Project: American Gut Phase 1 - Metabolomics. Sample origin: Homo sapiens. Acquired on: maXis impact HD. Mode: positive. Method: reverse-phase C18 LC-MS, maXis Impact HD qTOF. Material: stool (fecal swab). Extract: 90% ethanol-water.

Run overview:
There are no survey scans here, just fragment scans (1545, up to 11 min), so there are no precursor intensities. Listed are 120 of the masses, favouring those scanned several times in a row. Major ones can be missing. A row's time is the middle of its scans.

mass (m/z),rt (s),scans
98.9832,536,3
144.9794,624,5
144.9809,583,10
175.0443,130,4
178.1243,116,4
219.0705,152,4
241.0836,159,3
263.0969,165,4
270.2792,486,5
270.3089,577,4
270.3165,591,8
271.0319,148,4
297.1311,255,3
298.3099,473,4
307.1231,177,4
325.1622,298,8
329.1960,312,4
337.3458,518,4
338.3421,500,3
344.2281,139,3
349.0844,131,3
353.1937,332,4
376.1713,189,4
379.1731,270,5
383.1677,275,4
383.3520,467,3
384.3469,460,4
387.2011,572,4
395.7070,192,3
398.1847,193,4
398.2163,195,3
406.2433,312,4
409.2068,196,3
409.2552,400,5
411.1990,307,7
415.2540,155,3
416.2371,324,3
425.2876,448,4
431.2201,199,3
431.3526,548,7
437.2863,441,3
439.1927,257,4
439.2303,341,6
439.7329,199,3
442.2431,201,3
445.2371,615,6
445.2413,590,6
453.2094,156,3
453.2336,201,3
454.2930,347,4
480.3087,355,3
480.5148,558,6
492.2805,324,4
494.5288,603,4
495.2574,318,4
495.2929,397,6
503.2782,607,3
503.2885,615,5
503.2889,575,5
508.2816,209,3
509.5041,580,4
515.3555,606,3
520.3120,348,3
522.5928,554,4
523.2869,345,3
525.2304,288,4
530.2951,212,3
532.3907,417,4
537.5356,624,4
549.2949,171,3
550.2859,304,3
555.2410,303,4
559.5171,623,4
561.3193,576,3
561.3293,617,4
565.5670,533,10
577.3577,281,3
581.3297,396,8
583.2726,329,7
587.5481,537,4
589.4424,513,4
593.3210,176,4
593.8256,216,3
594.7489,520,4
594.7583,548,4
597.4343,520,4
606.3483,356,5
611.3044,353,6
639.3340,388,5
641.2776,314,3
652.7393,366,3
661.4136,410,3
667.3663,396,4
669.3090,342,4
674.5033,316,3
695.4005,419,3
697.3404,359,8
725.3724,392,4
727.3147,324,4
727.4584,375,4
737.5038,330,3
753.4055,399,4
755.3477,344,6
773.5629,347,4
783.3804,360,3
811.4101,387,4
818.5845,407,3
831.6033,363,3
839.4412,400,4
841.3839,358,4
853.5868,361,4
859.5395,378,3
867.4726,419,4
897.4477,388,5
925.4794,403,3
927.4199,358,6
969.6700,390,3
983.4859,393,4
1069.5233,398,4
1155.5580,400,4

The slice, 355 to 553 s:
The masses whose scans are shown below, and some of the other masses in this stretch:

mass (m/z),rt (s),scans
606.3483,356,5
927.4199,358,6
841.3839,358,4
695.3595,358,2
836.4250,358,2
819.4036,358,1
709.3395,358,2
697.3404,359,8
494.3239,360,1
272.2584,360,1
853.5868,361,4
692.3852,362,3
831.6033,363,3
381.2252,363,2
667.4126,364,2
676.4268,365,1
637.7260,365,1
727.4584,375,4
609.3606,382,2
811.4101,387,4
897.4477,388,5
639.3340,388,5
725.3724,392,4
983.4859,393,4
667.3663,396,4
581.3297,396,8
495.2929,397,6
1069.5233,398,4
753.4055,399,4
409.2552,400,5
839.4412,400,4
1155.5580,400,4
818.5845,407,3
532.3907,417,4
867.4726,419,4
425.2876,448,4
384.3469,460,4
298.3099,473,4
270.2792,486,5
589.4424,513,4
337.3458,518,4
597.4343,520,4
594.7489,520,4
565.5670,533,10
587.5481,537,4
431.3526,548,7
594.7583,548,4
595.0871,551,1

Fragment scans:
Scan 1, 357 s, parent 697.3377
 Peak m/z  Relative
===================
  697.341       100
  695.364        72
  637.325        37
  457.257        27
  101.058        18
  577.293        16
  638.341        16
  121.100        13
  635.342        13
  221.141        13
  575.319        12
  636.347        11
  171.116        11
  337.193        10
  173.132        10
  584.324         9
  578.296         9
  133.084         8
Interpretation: Best ion formula, uncertain: C33H54NaO14+. A better scan would help confirm this.

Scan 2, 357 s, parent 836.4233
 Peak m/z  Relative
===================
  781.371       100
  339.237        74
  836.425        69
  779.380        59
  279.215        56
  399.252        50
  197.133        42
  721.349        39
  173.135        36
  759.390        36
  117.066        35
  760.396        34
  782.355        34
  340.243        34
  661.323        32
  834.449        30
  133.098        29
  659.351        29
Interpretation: Best ion formula, uncertain: C39H66NO18+. A better scan would help confirm this. Confidence 0.72.
Peaks:
836.425 C39H66NO18+ precursor
781.371 C35H59NO18+•
760.396 C33H62NO18+ loss of C6H4
759.390 C33H61NO18+•
721.349 C33H55NO16+•
661.323 C28H53O17+
399.252 C25H35O4+
339.237 C16H35O7+
279.215 C14H31O5+
197.133 C15H17+

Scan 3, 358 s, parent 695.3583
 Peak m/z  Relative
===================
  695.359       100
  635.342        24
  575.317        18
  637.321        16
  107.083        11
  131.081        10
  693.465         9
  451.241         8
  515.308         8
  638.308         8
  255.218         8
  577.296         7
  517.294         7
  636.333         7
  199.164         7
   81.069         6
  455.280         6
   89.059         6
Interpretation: Best ion formula, uncertain: C34H56NaO13+. A better scan would help confirm this.

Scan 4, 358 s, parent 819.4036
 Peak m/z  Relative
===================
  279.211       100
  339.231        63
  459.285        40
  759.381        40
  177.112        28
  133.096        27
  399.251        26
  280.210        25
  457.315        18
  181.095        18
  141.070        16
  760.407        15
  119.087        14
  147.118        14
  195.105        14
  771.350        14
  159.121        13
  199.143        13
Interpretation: Best ion formula, uncertain: C39H63O18+. A better scan would help confirm this.

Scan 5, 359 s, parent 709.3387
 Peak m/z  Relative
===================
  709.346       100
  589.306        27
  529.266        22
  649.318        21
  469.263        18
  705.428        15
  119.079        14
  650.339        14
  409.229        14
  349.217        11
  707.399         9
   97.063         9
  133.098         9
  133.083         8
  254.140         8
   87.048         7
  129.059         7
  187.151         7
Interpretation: Losses from the precursor: C2H4O2 to 649.318. Formula: undetermined. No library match.

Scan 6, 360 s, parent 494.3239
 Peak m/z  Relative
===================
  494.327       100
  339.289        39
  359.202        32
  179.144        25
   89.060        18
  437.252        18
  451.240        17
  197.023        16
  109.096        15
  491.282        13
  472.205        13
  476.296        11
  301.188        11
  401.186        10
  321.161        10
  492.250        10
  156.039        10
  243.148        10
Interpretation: Best ion formula, uncertain: C24H49NO7P+. A better scan would help confirm this.

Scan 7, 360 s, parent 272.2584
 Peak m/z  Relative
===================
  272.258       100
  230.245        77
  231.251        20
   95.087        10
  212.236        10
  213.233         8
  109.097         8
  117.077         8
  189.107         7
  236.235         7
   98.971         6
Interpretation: Ion formula C16H34NO2+; adduct and structure open. A better scan would help confirm this.

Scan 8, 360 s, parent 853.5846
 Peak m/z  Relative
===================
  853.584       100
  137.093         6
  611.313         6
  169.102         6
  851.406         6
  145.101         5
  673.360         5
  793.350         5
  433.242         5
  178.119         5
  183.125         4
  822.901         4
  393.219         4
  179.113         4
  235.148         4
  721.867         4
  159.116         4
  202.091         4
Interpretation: Best ion formula, uncertain: C42H86NaO15+. Another ion of the same compound would help confirm this.

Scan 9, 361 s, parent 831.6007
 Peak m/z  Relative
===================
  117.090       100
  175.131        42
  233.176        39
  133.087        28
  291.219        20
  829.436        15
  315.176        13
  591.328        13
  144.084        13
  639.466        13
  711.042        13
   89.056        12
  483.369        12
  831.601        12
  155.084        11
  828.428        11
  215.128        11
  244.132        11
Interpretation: Best ion formula, uncertain: C42H87O15+. A better scan would help confirm this.

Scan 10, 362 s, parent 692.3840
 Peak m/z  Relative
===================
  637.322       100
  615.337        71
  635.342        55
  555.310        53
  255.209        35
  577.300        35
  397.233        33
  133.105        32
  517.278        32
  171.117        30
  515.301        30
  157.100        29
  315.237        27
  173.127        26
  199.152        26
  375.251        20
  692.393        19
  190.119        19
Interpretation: Best ion formula, uncertain: C33H58NO14+. A better scan would help confirm this.

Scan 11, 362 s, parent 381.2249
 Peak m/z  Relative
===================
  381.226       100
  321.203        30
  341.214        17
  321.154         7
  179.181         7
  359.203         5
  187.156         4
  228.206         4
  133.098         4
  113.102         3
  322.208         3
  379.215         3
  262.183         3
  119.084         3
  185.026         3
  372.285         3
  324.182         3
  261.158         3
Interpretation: Best ion formula, uncertain: C19H34NaO6+. A better scan would help confirm this.

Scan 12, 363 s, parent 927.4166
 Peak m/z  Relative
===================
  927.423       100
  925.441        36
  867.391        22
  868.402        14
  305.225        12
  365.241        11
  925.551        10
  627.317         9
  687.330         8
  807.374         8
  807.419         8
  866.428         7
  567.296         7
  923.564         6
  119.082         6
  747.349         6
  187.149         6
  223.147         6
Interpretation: Best ion formula, uncertain: C43H68NaO20+. A better scan would help confirm this. Confidence 0.76.
Peaks:
927.423 C43H68NaO20+ precursor
866.428 C42H67NaO17+•
807.419 C42H63O15+
627.317 C26H52NaO15+
223.147 C17H19+

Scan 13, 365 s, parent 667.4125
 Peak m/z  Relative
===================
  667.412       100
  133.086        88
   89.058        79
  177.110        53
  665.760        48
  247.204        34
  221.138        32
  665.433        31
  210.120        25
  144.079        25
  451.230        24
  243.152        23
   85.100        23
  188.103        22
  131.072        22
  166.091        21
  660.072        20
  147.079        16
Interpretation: Small ions: 133.086 C6H13O3+. Often a marker: 133.086 (polyethylene glycol unit); isomers are possible. Formula: undetermined. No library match.

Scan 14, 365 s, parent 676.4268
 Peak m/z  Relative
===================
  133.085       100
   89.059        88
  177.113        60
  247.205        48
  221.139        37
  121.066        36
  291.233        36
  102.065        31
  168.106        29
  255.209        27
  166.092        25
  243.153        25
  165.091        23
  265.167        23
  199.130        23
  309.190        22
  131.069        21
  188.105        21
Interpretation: Best ion formula, uncertain: C34H62NO12+. A better scan would help confirm this.

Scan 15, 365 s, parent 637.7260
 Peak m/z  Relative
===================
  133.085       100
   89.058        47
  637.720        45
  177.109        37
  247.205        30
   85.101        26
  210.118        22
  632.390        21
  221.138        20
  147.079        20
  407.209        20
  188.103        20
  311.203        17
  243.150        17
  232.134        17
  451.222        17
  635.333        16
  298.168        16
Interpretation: Small ions: 85.101 C6H13+. Formula: undetermined. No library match.

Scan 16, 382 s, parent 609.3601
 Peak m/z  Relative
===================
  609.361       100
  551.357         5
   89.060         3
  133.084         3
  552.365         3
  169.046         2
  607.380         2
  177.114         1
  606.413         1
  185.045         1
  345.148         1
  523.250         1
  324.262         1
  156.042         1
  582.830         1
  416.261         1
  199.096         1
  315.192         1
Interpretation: Best ion formula, uncertain: C31H54NaO10+. Confidence 0.57.
Peaks:
609.361 C31H54NaO10+ precursor
523.250 C25H40NaO10+ loss of C6H14
315.192 C18H28NaO3+
199.096 C10H15O4+
185.045 C8H9O5+
169.046 C6H10NaO4+
156.042 C7H8O4+•
89.060 C4H9O2+

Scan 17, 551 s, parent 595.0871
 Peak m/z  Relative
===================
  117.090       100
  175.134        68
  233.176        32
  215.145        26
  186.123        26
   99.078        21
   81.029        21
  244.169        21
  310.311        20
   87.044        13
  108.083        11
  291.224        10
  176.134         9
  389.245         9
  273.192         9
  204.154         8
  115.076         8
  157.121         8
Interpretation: Small ions: 115.076 C6H11O2+, 87.044 C4H7O2+. Formula: undetermined. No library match.

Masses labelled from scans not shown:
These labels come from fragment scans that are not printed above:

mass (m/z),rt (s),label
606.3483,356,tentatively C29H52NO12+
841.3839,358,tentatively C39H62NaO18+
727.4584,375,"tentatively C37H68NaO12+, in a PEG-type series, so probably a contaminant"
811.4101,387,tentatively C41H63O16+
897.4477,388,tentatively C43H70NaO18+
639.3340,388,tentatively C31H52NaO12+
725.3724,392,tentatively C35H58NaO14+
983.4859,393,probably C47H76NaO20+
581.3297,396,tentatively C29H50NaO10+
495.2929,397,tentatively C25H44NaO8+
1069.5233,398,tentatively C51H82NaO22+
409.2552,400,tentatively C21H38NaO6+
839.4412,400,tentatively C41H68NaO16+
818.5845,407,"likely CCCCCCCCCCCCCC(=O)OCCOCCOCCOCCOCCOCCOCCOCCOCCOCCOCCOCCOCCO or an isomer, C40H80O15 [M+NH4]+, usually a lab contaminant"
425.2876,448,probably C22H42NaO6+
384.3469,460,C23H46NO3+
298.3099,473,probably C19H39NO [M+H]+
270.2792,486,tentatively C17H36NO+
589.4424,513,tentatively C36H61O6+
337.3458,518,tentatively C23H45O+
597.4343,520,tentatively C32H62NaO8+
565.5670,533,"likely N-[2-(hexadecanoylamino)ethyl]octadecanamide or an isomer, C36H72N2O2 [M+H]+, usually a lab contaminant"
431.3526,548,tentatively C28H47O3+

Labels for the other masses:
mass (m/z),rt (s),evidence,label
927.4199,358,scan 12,tentatively C43H68NaO20+
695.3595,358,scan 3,tentatively C34H56NaO13+
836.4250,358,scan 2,tentatively C39H66NO18+
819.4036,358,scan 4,tentatively C39H63O18+
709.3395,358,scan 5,unknown
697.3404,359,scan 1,tentatively C33H54NaO14+
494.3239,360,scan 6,tentatively C24H49NO7P+
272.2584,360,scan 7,probably C16H34NO2+
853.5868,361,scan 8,tentatively C42H86NaO15+
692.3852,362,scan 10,tentatively C33H58NO14+
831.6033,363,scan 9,tentatively C42H87O15+
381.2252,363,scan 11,tentatively C19H34NaO6+
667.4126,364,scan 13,unknown
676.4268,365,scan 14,tentatively C34H62NO12+
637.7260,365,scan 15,unknown
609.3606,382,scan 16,tentatively C31H54NaO10+
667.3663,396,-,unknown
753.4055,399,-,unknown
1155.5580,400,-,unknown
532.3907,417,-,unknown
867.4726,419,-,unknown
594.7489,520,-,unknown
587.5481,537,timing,"probably [M+Na]+ of the molecule that gives 565.5670 (likely N-[2-(hexadecanoylamino)ethyl]octadecanamide or an isomer), usually a lab contaminant"
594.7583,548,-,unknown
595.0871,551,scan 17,unknown

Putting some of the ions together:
- At 533 s, 2 masses probably come from one molecule, likely N-[2-(hexadecanoylamino)ethyl]octadecanamide or an isomer (C36H72N2O2), usually a lab contaminant: 565.5670 [M+H]+ and 587.5481 [M+Na]+.